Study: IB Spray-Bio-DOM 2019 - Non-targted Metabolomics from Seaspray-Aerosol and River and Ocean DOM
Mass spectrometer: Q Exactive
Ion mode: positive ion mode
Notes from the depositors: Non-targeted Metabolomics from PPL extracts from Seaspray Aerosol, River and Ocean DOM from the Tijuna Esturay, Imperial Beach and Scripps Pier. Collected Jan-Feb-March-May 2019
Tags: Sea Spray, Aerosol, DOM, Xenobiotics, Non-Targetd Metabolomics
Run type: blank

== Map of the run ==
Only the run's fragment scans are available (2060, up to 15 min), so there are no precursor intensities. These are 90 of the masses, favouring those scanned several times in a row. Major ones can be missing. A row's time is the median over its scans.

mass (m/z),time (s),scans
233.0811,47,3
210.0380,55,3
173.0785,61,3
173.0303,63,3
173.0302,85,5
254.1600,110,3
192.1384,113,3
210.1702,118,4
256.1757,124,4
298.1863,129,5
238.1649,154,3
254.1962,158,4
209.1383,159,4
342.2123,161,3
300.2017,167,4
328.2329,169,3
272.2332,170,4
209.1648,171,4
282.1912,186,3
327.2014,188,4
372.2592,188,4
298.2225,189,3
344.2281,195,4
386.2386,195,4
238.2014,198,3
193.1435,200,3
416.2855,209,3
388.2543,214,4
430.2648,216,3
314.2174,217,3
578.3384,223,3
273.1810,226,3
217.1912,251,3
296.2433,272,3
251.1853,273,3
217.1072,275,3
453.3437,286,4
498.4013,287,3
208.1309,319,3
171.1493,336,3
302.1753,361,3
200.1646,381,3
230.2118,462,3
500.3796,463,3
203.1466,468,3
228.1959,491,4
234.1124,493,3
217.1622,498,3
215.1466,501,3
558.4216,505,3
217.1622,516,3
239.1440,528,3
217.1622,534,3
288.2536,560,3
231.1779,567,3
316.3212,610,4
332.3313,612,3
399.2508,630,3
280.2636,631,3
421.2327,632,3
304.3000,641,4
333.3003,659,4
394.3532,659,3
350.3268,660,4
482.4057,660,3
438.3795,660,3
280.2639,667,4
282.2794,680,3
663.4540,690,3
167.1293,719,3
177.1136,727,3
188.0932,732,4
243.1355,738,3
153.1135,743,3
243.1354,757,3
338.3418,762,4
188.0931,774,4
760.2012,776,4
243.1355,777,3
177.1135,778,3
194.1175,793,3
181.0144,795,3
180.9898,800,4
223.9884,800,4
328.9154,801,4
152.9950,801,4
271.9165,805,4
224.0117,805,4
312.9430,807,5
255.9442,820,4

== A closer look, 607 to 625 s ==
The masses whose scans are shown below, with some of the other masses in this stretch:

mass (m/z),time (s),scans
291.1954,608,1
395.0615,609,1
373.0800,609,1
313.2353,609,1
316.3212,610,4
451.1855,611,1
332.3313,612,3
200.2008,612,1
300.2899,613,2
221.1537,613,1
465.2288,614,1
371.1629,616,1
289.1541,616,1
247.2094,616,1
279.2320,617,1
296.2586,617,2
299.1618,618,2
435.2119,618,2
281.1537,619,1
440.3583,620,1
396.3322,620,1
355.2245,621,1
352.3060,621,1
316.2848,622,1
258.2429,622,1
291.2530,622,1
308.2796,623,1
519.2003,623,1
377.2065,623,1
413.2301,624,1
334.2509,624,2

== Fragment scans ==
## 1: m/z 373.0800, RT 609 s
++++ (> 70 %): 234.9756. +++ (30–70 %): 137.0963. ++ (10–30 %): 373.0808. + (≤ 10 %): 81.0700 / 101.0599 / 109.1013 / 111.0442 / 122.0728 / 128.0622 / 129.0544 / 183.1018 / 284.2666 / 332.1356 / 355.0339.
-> Low-mass fragments fit 137.0963 C9H13O+, 109.1013 C8H13+. Formula candidates: C15H18ClN2O7+ 0.31.

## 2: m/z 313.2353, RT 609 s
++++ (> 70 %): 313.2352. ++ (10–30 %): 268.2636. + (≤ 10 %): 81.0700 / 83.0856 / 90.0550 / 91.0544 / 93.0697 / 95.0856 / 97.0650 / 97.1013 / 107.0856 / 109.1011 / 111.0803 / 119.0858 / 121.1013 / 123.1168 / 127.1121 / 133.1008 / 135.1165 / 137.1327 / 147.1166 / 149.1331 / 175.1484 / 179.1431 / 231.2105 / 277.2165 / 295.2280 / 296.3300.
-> The ion is C16H34NaO4+. This ion alone may not settle the call.

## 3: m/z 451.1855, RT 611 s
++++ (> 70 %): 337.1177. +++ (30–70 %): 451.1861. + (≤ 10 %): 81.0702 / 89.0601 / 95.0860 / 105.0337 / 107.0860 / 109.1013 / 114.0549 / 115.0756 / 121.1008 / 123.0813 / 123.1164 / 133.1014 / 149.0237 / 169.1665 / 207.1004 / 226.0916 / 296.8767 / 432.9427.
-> Low-mass fragments fit 107.0860 C8H11+, 81.0702 C6H9+.

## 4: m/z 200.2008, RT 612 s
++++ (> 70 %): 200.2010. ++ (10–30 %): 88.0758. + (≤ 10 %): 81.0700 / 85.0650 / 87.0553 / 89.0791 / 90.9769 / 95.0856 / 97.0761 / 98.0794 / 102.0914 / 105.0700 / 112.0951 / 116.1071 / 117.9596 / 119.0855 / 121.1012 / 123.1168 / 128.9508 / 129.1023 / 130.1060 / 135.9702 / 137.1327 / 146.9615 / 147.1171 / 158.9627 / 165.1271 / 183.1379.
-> Tentative composition C12H26NO+. Confidence 0.86.
Ranked candidates for C12H25NO [M+H]+:
  0.25 Dodecanamide, CCCCCCCCCCCC(N)=O
  0.75 none of these
Assigned peaks:
  200.2010 = precursor
  137.1327 = C10H17+
  123.1168 = C9H15+
  116.1071 = C6H14NO+ (C6H12 lost)
  102.0914 = C5H12NO+ (C7H14 lost)
  95.0856 = C7H11+
  88.0758 = C4H10NO+ (C8H16 lost)
  85.0650 = C5H9O+ (C7H17N lost)
  81.0700 = C6H9+

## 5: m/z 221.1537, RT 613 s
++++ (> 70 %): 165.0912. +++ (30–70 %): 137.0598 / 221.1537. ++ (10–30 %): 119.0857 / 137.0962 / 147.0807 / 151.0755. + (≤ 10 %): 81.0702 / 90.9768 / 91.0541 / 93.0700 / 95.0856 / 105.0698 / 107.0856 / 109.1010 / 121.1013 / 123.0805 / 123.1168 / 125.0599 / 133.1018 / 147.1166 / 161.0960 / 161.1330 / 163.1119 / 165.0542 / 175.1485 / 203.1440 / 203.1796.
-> [M+H]+ of C14H20O2; best candidate, uncertain: 2,6-Di-tert-butyl-1,4-benzoquinone, CC(C)(C)C1=CC(=O)C=C(C(C)(C)C)C1=O. Confidence 0.62.
Ranked candidates for C14H20O2 [M+H]+:
  0.62 2,6-Di-tert-butyl-1,4-benzoquinone, CC(C)(C)C1=CC(=O)C=C(C(C)(C)C)C1=O
  0.07 CC(C)(C)C1=CC(=O)C(C(C)(C)C)=CC1=O
  0.06 2,2,5,7,8-Pentamethyl-6-chromanol, Cc1c(C)c2c(c(C)c1O)CCC(C)(C)O2
  0.04 2,6-di(butan-2-yl)cyclohexa-2,5-diene-1,4-dione, CCC(C)C1=CC(=O)C=C(C(C)CC)C1=O
  0.21 none of these
Assigned peaks:
  221.1537 = precursor
  203.1440 = C14H19O+ (H2O lost)
  175.1485 = C13H19+ (CH2O2 lost)
  165.0912 = C10H13O2+ (C4H8 lost)
  161.1330 = C12H17+ (C2H4O2 lost)
  161.0960 = C11H13O+ (C3H8O lost)
  151.0755 = C9H11O2+ (C5H10 lost)
  147.0807 = C10H11O+ (C4H10O lost)
  137.0962 = C9H13O+ (C5H8O lost)
  137.0598 = C8H9O2+ (C6H12 lost)
  125.0599 = C7H9O2+ (C7H12 lost)
  123.0805 = C8H11O+ (C6H10O lost)
  121.1013 = C9H13+ (C5H8O2 lost)
  119.0857 = C9H11+ (C5H10O2 lost)
  109.1010 = C8H13+ (C6H8O2 lost)
  107.0856 = C8H11+ (C6H10O2 lost)
  105.0698 = C8H9+ (C6H12O2 lost)
  95.0856 = C7H11+ (C7H10O2 lost)
  81.0702 = C6H9+ (C8H12O2 lost)

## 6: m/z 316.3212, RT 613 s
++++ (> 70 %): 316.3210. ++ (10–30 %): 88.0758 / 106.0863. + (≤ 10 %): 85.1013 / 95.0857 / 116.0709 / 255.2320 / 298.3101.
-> The ion is C19H42NO2+. Confidence 1.00.
Assigned peaks:
  316.3210 = precursor
  298.3101 = C19H40NO+ (H2O lost)
  85.1013 = C6H13+

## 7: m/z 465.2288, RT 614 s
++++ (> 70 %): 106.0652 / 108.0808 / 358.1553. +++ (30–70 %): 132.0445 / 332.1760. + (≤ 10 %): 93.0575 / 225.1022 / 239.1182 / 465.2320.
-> Ion C29H29N4O2+, likely [M+H]+ of C29H28N4O2; structure open. Confidence 0.99. Class: Benzene and substituted derivatives.
Assigned peaks:
  465.2320 = precursor
  358.1553 = C22H20N3O2+ (C7H9N lost)
  332.1760 = C21H22N3O+ (C8H7NO lost)
  239.1182 = C15H15N2O+
  225.1022 = C14H13N2O+
  132.0445 = C8H6NO+
  108.0808 = C7H10N+
  106.0652 = C7H8N+

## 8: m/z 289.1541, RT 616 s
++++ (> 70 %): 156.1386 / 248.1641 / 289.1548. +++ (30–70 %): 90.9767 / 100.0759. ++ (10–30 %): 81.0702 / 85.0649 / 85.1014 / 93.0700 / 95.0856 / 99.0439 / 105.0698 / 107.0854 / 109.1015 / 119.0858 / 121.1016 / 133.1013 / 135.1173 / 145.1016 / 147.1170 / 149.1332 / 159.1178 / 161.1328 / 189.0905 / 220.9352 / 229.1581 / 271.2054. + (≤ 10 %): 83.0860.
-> Tentative composition C12H27NaO4P+. A better scan would help confirm this.

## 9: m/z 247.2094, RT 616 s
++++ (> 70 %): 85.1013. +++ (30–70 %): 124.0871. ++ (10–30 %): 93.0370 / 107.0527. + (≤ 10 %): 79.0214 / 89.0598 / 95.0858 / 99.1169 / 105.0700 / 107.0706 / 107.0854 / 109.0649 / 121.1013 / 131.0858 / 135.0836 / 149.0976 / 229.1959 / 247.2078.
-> Low-mass fragments fit 99.1169 C7H15+, 85.1013 C6H13+.

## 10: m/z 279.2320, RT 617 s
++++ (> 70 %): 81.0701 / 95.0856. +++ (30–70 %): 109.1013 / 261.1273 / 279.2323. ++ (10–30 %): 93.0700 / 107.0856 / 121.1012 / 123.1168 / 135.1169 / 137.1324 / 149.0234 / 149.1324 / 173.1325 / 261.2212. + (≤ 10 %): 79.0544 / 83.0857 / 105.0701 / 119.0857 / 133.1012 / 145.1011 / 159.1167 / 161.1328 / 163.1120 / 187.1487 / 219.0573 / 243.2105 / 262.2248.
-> The ion is C18H31O2+. Confidence 1.00. Class: Fatty Acyls.
Assigned peaks:
  279.2323 = precursor
  261.2212 = C18H29O+ (H2O lost)
  243.2105 = C18H27+ (2 H2O lost)
  163.1120 = C11H15O+ (C7H16O lost)
  161.1328 = C12H17+ (C6H14O2 lost)
  149.1324 = C11H17+ (C7H14O2 lost)
  145.1011 = C11H13+
  137.1324 = C10H17+ (C8H14O2 lost)
  135.1169 = C10H15+ (C8H16O2 lost)
  133.1012 = C10H13+ (C8H18O2 lost)
  123.1168 = C9H15+ (C9H16O2 lost)
  121.1012 = C9H13+ (C9H18O2 lost)
  119.0857 = C9H11+ (C9H20O2 lost)
  109.1013 = C8H13+ (C10H18O2 lost)
  107.0856 = C8H11+ (C10H20O2 lost)
  105.0701 = C8H9+ (C10H22O2 lost)
  95.0856 = C7H11+ (C11H20O2 lost)
  93.0700 = C7H9+ (C11H22O2 lost)
  83.0857 = C6H11+ (C12H20O2 lost)
  81.0701 = C6H9+ (C12H22O2 lost)
  79.0544 = C6H7+

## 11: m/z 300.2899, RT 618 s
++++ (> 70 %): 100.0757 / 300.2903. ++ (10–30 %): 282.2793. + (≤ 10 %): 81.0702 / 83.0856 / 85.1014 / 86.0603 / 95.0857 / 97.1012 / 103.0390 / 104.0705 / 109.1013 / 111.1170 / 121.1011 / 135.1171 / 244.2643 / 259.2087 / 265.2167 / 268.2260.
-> Likely the lipid SPB 18:1;O2 (C18H37NO2, [M+H]+). Confidence 0.83.
Assigned peaks:
  300.2903 = precursor
  282.2793 = C18H36NO+ (H2O lost)
  104.0705 = C4H10NO2+ (C14H28 lost)
  100.0757 = C5H10NO+
  97.1012 = C7H13+
  95.0857 = C7H11+
  83.0856 = C6H11+

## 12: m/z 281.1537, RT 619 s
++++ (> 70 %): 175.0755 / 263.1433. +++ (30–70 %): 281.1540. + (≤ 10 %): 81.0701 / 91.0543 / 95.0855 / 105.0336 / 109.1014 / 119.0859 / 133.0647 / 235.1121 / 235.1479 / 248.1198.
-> Ion C19H21O2+, likely [M+H]+ of C19H20O2; structure open. Confidence 0.83.
Assigned peaks:
  281.1540 = precursor
  263.1433 = C19H19O+ (H2O lost)
  235.1121 = C17H15O+ (C2H6O lost)
  175.0755 = C11H11O2+ (C8H10 lost)
  105.0336 = C7H5O+ (C12H16O lost)

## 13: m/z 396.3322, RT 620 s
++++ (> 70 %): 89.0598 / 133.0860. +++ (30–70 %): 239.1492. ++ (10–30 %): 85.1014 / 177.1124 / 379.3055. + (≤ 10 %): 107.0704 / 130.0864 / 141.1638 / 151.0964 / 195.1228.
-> [M+NH4]+ of C20H42O6; a weak lead is 2-[2-[2-[2-(2-decoxyethoxy)ethoxy]ethoxy]ethoxy]ethanol, CCCCCCCCCCOCCOCCOCCOCCOCCO or something close to it. Confidence 0.50. Class: Organooxygen compounds.
Assigned peaks:
  379.3055 = C20H43O6+ (NH3 lost)
  239.1492 = C10H23O6+ (C10H23N lost)
  195.1228 = C8H19O5+
  177.1124 = C8H17O4+
  151.0964 = C6H15O4+
  133.0860 = C6H13O3+
  89.0598 = C4H9O2+
  85.1014 = C6H13+

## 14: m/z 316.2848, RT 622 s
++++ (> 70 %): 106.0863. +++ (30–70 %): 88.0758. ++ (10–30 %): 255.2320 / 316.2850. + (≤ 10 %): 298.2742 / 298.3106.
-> [M+H]+ of C18H37NO3; probably N,N-bis(2-hydroxyethyl)tetradecanamide, CCCCCCCCCCCCCC(=O)N(CCO)CCO or a near isomer. Confidence 0.73. Class: Fatty Acyls.
Assigned peaks:
  316.2850 = precursor
  255.2320 = C16H31O2+ (C2H7NO lost)
  106.0863 = C4H12NO2+
  88.0758 = C4H10NO+

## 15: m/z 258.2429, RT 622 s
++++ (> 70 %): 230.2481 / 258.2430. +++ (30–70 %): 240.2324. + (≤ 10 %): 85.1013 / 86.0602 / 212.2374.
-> Ion C15H32NO2+, likely [M+H]+ of C15H31NO2; structure open. Confidence 0.94.
Assigned peaks:
  258.2430 = precursor
  240.2324 = C15H30NO+ (H2O lost)
  230.2481 = C14H32NO+ (CO lost)
  212.2374 = C14H30N+ (CH2O2 lost)

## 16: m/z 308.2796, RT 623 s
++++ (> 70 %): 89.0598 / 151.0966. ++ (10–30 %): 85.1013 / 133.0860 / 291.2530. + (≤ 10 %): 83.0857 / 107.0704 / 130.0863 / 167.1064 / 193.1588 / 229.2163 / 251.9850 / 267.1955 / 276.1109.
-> [M+NH4]+ of C16H34O4; a weak lead is 2-[2-(2-decoxyethoxy)ethoxy]ethanol, CCCCCCCCCCOCCOCCOCCO or something close to it. Confidence 0.56. Class: Organooxygen compounds.
Assigned peaks:
  291.2530 = C16H35O4+ (NH3 lost)
  151.0966 = C6H15O4+ (C10H23N lost)
  107.0704 = C4H11O3+
  85.1013 = C6H13+

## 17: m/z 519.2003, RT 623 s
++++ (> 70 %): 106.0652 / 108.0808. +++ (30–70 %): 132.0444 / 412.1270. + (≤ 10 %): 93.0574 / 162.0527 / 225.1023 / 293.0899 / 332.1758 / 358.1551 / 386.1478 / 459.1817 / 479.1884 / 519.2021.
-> Ion C29H26F3N4O2+, likely [M+H]+ of C29H25F3N4O2; structure open. Confidence 0.86. Class: Benzene and substituted derivatives.
Assigned peaks:
  519.2021 = precursor
  386.1478 = C21H19F3N3O+ (C8H7NO lost)
  358.1551 = C22H20N3O2+ (C7H6F3N lost)
  332.1758 = C21H22N3O+ (C8H4F3NO lost)
  293.0899 = C15H12F3N2O+
  162.0527 = C7H7F3N+
  132.0444 = C8H6NO+
  108.0808 = C7H10N+
  106.0652 = C7H8N+

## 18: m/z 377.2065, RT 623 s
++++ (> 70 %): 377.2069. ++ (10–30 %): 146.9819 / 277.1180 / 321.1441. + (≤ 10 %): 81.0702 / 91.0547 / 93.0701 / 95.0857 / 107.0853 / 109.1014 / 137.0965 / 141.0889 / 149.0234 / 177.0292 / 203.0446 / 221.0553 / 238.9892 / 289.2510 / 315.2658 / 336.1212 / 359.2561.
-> Ion C16H35NaO6P+, likely [M+Na]+ of C16H35O6P; structure open. Confidence 0.96. Class: Organic phosphoric acids and derivatives.
Ranked candidates for C16H35O6P [M+Na]+:
  0.22 CCCCOCCOP(=O)(OCCCC)OCCOCCCC (in silico)
  0.78 none of these
Assigned peaks:
  377.2069 = precursor
  321.1441 = C12H27NaO6P+ (C4H8 lost)
  277.1180 = C10H23NaO5P+ (C6H12O lost)
  221.0553 = C6H15NaO5P+ (C10H20O lost)
  203.0446 = C6H13NaO4P+ (C10H22O2 lost)
  177.0292 = C4H11NaO4P+
  146.9819 = C2H5NaO4P+
  141.0889 = C6H14NaO2+
  137.0965 = C9H13O+
  109.1014 = C8H13+
  95.0857 = C7H11+
  81.0702 = C6H9+

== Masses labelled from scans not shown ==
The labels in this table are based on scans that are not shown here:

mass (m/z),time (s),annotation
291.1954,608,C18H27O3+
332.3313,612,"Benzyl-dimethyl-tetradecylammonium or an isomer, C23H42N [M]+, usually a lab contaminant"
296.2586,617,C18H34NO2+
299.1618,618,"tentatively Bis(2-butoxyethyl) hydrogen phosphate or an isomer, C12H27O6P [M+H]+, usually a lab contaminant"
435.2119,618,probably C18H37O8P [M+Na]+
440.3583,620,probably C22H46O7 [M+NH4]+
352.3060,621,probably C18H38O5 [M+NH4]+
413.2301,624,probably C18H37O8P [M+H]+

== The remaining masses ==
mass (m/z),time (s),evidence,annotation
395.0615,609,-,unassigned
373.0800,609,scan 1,unassigned
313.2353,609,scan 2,probably C16H34NaO4+
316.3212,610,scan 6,C19H42NO2+
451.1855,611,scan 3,unassigned
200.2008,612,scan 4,tentatively C12H26NO+
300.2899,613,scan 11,"likely SPB 18:1;O2, C18H37NO2 [M+H]+"
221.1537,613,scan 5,"tentatively 2,6-Di-tert-butyl-1,4-benzoquinone, C14H20O2 [M+H]+, usually a lab contaminant"
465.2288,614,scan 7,probably C29H28N4O2 [M+H]+
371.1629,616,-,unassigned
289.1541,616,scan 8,tentatively C12H27NaO4P+
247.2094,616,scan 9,unassigned
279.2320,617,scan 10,C18H31O2+
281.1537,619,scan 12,probably C19H20O2 [M+H]+
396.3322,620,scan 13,"tentatively 2-[2-[2-[2-(2-decoxyethoxy)ethoxy]ethoxy]ethoxy]ethanol or an isomer, C20H42O6 [M+NH4]+, usually a lab contaminant"
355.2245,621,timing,probably [M+H]+ of the molecule that gives 377.2065 (C16H35O6P)
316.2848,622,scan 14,"likely N,N-bis(2-hydroxyethyl)tetradecanamide or an isomer, C18H37NO3 [M+H]+, usually a lab contaminant"
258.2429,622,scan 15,probably C15H31NO2 [M+H]+
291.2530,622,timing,"probably [M+H]+ of the molecule that gives 308.2796 (tentatively 2-[2-(2-decoxyethoxy)ethoxy]ethanol or an isomer), usually a lab contaminant"
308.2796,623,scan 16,"tentatively 2-[2-(2-decoxyethoxy)ethoxy]ethanol or an isomer, C16H34O4 [M+NH4]+, usually a lab contaminant"
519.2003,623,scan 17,probably C29H25F3N4O2 [M+H]+
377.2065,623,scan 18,probably C16H35O6P [M+Na]+
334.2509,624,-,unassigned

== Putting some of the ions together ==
- At 623 s, 2 masses probably come from one molecule, tentatively 2-[2-(2-decoxyethoxy)ethoxy]ethanol or an isomer (C16H34O4), usually a lab contaminant: 308.2796 [M+NH4]+ and 291.2530 [M+H]+.
- At 623 s, 2 masses probably come from one molecule, C16H35O6P: 377.2065 [M+Na]+ and 355.2245 [M+H]+.